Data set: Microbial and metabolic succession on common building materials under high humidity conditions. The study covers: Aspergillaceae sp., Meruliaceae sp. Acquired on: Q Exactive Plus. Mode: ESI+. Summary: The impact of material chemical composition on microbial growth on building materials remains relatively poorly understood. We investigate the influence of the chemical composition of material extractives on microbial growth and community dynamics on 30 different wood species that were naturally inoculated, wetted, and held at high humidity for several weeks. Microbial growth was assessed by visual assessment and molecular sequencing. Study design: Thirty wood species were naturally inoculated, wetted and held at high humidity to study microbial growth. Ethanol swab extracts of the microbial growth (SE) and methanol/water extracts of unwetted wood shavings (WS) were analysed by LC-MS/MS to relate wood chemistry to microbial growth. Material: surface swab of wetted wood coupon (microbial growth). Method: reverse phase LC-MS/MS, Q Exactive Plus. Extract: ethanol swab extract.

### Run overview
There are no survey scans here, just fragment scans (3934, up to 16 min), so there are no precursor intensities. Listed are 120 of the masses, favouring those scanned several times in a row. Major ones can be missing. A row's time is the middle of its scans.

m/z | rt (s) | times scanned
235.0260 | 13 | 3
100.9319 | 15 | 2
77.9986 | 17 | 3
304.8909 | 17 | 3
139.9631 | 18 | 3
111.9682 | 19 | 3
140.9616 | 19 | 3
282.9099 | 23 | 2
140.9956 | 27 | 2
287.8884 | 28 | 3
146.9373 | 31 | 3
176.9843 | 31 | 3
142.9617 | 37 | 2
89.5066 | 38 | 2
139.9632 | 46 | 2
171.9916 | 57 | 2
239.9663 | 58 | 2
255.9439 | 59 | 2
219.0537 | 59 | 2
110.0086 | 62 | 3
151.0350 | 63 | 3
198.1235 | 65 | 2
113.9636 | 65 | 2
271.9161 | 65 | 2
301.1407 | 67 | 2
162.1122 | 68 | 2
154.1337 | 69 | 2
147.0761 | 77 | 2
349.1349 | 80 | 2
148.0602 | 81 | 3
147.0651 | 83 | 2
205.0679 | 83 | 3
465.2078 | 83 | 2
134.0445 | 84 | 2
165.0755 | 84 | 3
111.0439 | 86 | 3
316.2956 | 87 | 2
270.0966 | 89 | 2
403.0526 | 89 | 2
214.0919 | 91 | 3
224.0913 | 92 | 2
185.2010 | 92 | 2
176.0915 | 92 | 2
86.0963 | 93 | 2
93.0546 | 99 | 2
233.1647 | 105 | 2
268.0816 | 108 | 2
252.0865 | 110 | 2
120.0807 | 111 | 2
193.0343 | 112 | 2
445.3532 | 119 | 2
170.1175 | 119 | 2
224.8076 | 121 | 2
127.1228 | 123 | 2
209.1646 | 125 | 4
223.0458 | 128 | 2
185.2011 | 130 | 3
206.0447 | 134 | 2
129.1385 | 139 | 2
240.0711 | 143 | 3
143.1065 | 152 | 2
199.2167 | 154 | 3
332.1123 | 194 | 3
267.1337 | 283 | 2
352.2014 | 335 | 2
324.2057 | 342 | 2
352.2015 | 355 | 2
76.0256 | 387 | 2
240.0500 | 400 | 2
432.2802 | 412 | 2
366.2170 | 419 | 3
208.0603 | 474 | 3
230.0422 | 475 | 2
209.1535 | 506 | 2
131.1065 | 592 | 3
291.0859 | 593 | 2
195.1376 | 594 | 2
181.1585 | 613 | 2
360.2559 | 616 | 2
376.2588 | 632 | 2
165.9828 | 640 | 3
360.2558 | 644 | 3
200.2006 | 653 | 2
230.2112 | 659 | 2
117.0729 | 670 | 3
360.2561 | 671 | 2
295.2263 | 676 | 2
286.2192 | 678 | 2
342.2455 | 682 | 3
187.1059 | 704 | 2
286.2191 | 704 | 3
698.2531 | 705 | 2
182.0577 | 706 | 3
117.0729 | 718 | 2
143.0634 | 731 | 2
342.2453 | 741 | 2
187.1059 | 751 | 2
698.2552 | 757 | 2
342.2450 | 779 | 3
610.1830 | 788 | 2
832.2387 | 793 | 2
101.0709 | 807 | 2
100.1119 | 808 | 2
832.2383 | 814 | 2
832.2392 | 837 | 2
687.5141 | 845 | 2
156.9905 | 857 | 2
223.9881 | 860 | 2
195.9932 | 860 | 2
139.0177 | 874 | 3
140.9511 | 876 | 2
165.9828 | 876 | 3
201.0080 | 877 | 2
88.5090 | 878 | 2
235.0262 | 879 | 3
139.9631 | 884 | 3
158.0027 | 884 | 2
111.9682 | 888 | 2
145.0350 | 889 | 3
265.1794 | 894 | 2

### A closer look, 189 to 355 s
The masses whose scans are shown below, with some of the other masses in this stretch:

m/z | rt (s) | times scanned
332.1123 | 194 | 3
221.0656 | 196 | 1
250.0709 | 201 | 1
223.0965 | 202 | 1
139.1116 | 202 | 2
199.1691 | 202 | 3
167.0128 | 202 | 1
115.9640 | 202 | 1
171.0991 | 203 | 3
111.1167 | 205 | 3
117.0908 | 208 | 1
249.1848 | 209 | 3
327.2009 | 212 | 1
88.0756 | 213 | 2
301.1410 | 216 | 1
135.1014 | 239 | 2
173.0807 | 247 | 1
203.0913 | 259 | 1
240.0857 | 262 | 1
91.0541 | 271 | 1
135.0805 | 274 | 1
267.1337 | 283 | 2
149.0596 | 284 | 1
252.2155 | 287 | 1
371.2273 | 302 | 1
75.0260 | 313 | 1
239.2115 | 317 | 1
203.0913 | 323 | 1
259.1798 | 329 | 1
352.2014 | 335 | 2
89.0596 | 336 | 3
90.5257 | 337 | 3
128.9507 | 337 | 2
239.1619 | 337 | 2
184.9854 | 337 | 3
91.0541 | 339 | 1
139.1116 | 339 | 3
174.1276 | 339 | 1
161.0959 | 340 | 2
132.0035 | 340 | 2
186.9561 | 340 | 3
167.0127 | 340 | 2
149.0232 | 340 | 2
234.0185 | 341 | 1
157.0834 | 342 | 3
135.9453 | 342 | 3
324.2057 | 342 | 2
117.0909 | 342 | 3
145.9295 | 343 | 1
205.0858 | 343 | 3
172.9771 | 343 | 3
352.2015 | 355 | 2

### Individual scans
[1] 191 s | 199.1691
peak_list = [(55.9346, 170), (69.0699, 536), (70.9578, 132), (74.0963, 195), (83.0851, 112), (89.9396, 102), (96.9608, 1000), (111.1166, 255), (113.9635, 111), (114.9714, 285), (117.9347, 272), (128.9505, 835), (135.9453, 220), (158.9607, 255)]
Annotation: Best ion formula, uncertain: C12H23O2+. Some main peaks are unassigned, so the spectrum may be mixed.

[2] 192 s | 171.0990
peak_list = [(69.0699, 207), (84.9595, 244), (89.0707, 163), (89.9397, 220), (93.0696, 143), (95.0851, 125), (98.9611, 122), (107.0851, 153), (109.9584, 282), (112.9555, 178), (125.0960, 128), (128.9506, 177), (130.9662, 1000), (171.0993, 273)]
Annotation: The ion is C7H16NaO3+. Another ion of the same compound would help confirm this. Some main peaks are unassigned, so the spectrum may be mixed.

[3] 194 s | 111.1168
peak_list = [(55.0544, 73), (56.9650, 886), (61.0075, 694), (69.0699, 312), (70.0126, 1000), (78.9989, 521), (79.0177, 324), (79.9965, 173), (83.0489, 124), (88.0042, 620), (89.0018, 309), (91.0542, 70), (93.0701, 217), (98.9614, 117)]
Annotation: Best ion formula, uncertain: C8H15+. May be an in-source fragment. Some main peaks are unassigned, so the spectrum may be mixed.

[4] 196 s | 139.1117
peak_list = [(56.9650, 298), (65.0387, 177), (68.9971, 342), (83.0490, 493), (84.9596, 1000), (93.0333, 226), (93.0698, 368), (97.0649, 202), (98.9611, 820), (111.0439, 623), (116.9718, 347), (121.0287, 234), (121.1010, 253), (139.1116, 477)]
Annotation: The ion is C9H15O+. Some main peaks are unassigned, so the spectrum may be mixed.

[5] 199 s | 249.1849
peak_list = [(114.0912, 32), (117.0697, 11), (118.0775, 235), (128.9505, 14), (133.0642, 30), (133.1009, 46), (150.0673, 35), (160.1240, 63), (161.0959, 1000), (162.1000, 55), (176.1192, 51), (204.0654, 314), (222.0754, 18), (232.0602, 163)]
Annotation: The ion is C16H25O2+. May be an in-source fragment. Confidence 0.99.
Peak formulas, by exact mass:
  118.0775 = C9H10+•
  133.1009 = C10H13+
  161.0959 = C11H13O+ loss of C5H12O

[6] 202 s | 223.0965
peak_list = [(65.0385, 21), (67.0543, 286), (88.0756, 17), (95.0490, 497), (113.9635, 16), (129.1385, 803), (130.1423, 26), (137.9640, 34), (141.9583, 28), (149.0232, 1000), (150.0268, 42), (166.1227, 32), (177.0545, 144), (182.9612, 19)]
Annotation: [M+H]+ of C12H14O4, probably Diethyl phthalate, CCOC(=O)c1ccccc1C(=O)OCC. Confidence 0.77.
Peak formulas, by exact mass:
  67.0543 = C5H7+
  95.0490 = C6H7O+
  149.0232 = C8H5O3+ loss of C4H10O
  177.0545 = C10H9O3+ loss of C2H6O
Possible structures for C12H14O4 [M+H]+ (probability):
  Diethyl phthalate, CCOC(=O)c1ccccc1C(=O)OCC (0.77)
  other (0.23)

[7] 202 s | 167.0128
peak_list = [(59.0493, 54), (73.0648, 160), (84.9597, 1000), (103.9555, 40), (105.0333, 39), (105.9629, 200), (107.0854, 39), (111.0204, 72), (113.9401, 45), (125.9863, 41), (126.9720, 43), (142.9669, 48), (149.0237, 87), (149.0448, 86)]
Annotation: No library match. No formula scored well.

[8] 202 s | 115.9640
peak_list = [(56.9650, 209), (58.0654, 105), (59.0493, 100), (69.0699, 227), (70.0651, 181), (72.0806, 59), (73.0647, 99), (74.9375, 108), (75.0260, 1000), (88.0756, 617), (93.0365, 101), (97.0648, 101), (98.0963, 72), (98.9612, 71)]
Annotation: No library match. No formula scored well.

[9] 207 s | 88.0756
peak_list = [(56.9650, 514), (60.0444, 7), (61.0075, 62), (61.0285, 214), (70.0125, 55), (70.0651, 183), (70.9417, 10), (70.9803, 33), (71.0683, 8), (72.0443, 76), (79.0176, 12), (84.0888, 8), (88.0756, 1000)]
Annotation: Ion C4H10NO+, likely [M+H]+ of C4H9NO; structure open.

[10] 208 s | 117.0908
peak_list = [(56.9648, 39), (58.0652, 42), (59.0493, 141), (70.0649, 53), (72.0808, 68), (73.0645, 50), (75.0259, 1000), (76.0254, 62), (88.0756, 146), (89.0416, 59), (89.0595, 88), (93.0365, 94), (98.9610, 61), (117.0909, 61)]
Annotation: The ion is C6H13O2+. This scan alone may not settle the call. Some main peaks are unassigned, so the spectrum may be mixed.

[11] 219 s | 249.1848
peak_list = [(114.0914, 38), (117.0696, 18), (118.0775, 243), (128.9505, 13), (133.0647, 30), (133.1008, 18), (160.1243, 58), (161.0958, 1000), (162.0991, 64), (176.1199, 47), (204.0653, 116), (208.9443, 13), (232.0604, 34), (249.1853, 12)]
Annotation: The ion is C16H25O2+. May be an in-source fragment. Confidence 0.98.
Peak formulas, by exact mass:
  118.0775 = C9H10+•
  161.0958 = C11H13O+ loss of C5H12O
  249.1853 = C16H25O2+ (precursor)

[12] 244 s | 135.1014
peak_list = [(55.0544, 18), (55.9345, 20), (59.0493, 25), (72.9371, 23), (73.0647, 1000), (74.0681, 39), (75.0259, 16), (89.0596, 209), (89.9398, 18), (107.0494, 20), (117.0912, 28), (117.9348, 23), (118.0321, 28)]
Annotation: The ion is C6H15O3+. Confidence 1.00.
Peak formulas, by exact mass:
  73.0647 = C4H9O+ loss of C2H6O2
  89.0596 = C4H9O2+ loss of C2H6O

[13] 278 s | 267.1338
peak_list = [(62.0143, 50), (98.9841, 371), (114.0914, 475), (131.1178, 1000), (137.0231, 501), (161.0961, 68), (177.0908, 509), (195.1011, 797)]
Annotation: Ion C13H19N2O4+, likely [M+H]+ of C13H18N2O4; structure open. Confidence 0.97.
Peak formulas, by exact mass:
  114.0914 = C6H12NO+
  131.1178 = C6H15N2O+
  137.0231 = C7H5O3+
  161.0961 = C11H13O+
  177.0908 = C11H13O2+ loss of C2H6N2O2
  195.1011 = C11H15O3+ loss of C2H4N2O
Possible structures for C13H18N2O4 [M+H]+ (probability):
  CC(=O)NCCCCNC(=O)c1cccc(O)c1O (in silico) (0.12)
  CC(=O)NCCCCNC(=O)c1ccc(O)cc1O (in silico) (0.03)
  other (0.85)

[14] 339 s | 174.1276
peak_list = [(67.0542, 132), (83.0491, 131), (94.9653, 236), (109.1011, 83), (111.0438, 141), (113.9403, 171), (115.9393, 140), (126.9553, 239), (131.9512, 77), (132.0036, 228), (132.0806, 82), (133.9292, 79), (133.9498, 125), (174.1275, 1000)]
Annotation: Best ion formula, uncertain: C12H16N+. This scan alone may not settle the call.

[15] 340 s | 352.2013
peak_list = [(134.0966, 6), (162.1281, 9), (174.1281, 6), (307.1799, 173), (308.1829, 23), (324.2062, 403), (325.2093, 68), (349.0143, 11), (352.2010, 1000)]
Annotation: Ion C21H26N3O2+, likely [M+H]+ of C21H25N3O2; structure open. Confidence 0.99.
Peak formulas, by exact mass:
  307.1799 = C20H23N2O+ loss of CH3NO
  324.2062 = C20H26N3O+ loss of CO
  352.2010 = C21H26N3O2+ (precursor)
Possible structures for C21H25N3O2 [M+H]+ (probability):
  CC1(C)C2CC34CCCN3CC2(CC12C(=O)Nc1ccccc12)NC4=O (0.36)
  CC1(C)C2=Nc3ccccc3C2(O)CC23CN4CCCC4(CC21)C(=O)N3 (0.07)
  CC1(C)c2[nH]c3ccccc3c2CC23CN4CC(O)CC4(CC21)C(=O)N3 (in silico) (0.03)
  other (0.54)

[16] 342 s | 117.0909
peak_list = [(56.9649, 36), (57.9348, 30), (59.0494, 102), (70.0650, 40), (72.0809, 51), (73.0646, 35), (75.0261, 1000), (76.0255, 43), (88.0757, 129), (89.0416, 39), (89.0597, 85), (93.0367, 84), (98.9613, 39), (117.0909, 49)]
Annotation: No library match. No formula scored well. By mass alone: 89.0597 C4H9O2+, 88.0757 C4H10NO+, 72.0809 C4H10N+, 59.0494 C3H7O+.

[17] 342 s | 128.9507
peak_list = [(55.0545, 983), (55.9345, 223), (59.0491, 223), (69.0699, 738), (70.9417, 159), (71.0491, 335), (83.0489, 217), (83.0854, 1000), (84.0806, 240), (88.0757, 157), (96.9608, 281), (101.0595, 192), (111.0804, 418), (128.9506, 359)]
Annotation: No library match. No formula scored well.

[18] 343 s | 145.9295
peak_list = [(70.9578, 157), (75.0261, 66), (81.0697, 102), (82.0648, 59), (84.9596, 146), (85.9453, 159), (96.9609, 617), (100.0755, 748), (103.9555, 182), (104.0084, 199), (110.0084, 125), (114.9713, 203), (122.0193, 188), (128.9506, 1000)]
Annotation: Likely iron adduct ion: FeC2H2O4+. Confidence 0.97.

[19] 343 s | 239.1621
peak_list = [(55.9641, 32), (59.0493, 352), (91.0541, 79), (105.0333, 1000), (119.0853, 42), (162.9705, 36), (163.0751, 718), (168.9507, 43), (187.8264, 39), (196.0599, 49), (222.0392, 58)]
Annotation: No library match. No formula scored well. By mass alone: 91.0541 C7H7+, 59.0493 C3H7O+.

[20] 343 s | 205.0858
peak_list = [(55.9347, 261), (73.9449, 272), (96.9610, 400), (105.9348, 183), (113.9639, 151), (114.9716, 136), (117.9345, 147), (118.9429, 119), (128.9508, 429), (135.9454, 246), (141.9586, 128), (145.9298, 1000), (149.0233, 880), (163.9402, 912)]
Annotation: Best ion formula, uncertain: C12H13O3+. Some main peaks are unassigned, so the spectrum may be mixed.

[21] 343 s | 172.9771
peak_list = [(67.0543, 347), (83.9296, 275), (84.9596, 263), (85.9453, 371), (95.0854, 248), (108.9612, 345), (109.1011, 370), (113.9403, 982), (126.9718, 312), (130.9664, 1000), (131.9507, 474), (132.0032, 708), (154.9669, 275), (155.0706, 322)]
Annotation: Likely iron adduct ion: FeC4H7NO3+. Confidence 0.96.

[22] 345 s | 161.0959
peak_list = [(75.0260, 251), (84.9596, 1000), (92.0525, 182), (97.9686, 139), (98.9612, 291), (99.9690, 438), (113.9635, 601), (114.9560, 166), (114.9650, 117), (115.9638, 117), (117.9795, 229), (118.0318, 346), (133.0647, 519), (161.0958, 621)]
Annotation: Best ion formula, uncertain: C11H13O+. This spectrum alone may not be enough to confirm it. Some main peaks are unassigned, so the spectrum may be mixed.

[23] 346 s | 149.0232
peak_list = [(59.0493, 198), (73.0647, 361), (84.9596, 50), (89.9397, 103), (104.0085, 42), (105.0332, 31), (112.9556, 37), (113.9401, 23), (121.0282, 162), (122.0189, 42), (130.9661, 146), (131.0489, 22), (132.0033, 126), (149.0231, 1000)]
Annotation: Best ion formula, uncertain: C8H5O3+. May be an in-source fragment.

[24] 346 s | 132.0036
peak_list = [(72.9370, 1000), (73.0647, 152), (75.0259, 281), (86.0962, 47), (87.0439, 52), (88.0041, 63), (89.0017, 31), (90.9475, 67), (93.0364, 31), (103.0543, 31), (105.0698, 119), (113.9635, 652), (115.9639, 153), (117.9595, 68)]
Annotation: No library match. No formula scored well.

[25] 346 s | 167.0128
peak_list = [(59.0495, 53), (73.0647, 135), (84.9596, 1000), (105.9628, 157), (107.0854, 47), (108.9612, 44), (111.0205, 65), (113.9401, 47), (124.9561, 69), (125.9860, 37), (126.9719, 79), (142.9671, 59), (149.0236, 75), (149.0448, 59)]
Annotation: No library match. No formula scored well. By mass alone: 59.0495 C3H7O+.

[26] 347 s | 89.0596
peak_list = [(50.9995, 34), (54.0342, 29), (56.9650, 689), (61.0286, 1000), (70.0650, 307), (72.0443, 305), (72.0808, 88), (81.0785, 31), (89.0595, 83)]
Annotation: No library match. No formula scored well. Precursor loses C2H4 to 61.0286. By mass alone: 61.0286 C2H5O2+.

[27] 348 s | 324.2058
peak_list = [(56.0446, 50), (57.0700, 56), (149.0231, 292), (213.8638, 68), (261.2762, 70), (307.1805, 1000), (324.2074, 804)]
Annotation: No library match. Ranked ion formulas (unconfirmed): C20H26N3O+, score 0.76. If right, neutral C20H25N3O, [M+H]+. Under C20H26N3O+: peaks explained: 307.1805 C20H23N2O+, 57.0700 C4H9+.

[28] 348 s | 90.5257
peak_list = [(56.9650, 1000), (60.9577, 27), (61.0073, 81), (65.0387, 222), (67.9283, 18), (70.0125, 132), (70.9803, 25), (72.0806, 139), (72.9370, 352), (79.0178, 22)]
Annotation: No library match. No formula scored well.

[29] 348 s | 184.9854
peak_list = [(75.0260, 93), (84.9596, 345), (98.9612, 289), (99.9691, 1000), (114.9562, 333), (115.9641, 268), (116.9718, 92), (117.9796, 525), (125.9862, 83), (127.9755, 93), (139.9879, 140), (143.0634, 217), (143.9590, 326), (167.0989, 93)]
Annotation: Reads as inorganic or metal-containing ion. Confidence 0.80.

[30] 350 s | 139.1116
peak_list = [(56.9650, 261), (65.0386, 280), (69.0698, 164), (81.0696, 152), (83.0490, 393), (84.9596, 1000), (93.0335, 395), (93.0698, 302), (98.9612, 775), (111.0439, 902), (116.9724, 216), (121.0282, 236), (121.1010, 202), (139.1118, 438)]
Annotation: The ion is C9H15O+. Some main peaks are unassigned, so the spectrum may be mixed.

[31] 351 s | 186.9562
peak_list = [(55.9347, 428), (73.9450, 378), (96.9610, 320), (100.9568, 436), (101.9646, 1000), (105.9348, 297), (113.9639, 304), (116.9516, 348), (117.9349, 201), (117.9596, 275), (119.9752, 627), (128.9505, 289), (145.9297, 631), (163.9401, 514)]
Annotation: Reads as inorganic or metal-containing ion. Confidence 0.80.

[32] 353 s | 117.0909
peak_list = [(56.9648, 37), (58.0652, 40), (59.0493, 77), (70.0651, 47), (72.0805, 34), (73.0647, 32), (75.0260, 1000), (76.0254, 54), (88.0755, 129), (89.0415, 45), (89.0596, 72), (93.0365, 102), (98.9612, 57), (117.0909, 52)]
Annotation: The ion is C6H13O2+. May be an in-source fragment. Some main peaks are unassigned, so the spectrum may be mixed.

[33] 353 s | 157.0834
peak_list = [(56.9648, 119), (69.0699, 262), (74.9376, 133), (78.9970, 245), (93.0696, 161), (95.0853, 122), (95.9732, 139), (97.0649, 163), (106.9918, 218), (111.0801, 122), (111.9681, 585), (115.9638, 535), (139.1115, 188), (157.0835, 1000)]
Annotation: Best ion formula, uncertain: C6H14NaO3+. Another ion of the same compound would help confirm this. Some main peaks are unassigned, so the spectrum may be mixed.

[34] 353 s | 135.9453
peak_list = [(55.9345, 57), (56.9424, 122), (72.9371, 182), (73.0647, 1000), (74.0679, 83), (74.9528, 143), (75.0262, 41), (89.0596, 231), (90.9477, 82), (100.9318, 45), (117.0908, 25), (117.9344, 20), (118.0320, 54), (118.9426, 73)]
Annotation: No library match. No formula scored well.

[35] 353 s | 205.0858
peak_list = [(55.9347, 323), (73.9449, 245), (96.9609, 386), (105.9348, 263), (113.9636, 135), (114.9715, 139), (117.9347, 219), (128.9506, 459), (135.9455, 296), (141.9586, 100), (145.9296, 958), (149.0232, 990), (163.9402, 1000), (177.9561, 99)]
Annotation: Best ion formula, uncertain: C12H13O3+. Some main peaks are unassigned, so the spectrum may be mixed.

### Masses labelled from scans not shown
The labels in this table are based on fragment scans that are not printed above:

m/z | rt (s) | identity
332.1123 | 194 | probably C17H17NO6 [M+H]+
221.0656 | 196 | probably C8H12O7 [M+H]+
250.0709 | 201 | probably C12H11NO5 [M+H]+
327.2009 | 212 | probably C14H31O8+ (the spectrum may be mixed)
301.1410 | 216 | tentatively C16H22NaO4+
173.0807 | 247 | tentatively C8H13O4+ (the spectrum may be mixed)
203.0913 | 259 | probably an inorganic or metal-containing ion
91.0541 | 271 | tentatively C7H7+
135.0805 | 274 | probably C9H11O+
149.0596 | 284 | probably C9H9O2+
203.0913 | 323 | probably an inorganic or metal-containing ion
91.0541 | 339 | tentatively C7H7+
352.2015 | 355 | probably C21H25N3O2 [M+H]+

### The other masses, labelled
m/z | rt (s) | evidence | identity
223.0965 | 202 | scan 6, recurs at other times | likely Diethyl phthalate, C12H14O4 [M+H]+, usually a lab contaminant (perhaps background, or a peak's tail)
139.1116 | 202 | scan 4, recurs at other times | probably C9H15O+ (the spectrum may be mixed) (perhaps background, or a peak's tail)
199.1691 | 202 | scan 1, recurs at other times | tentatively C12H23O2+ (the spectrum may be mixed) (perhaps background, or a peak's tail)
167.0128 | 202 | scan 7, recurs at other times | unknown (perhaps background, or a peak's tail)
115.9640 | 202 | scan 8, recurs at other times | unknown (perhaps background, or a peak's tail)
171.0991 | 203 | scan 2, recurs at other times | probably C7H16NaO3+ (the spectrum may be mixed) (perhaps background, or a peak's tail)
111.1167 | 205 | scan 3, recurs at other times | tentatively C8H15+ (the spectrum may be mixed) (perhaps background, or a peak's tail)
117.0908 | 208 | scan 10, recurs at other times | probably C6H13O2+ (the spectrum may be mixed) (perhaps background, or a peak's tail)
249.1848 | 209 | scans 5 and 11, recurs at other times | C16H25O2+ (perhaps background, or a peak's tail)
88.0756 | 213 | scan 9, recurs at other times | probably C4H9NO [M+H]+ (perhaps background, or a peak's tail)
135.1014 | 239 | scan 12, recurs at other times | C6H15O3+ (perhaps background, or a peak's tail)
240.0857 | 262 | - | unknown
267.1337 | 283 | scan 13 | probably C13H18N2O4 [M+H]+
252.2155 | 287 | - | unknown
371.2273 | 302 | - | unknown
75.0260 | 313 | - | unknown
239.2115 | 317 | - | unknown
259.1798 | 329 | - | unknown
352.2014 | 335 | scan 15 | probably C21H25N3O2 [M+H]+
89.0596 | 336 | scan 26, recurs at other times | unknown (perhaps background, or a peak's tail)
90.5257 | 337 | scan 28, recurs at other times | unknown (perhaps background, or a peak's tail)
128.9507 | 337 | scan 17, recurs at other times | unknown (perhaps background, or a peak's tail)
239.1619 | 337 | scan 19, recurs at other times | unknown (perhaps background, or a peak's tail)
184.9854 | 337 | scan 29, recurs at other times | probably an inorganic or metal-containing ion (perhaps background, or a peak's tail)
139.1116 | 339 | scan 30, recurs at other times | probably C9H15O+ (the spectrum may be mixed) (perhaps background, or a peak's tail)
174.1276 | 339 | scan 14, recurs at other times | tentatively C12H16N+ (perhaps background, or a peak's tail)
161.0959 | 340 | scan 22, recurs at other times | tentatively C11H13O+ (the spectrum may be mixed) (perhaps background, or a peak's tail)
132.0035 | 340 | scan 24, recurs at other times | unknown (perhaps background, or a peak's tail)
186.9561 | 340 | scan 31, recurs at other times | probably an inorganic or metal-containing ion (perhaps background, or a peak's tail)
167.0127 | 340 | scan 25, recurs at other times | unknown (perhaps background, or a peak's tail)
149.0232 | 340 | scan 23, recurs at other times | tentatively C8H5O3+ (perhaps background, or a peak's tail)
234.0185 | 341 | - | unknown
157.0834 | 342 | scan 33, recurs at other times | tentatively C6H14NaO3+ (the spectrum may be mixed) (perhaps background, or a peak's tail)
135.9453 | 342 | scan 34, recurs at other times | unknown (perhaps background, or a peak's tail)
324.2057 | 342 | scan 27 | unknown
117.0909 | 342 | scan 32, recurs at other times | probably C6H13O2+ (the spectrum may be mixed) (perhaps background, or a peak's tail)
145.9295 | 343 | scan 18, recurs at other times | probably an iron adduct ion (perhaps background, or a peak's tail)
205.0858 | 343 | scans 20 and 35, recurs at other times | tentatively C12H13O3+ (the spectrum may be mixed) (perhaps background, or a peak's tail)
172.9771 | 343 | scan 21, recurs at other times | probably an iron adduct ion (perhaps background, or a peak's tail)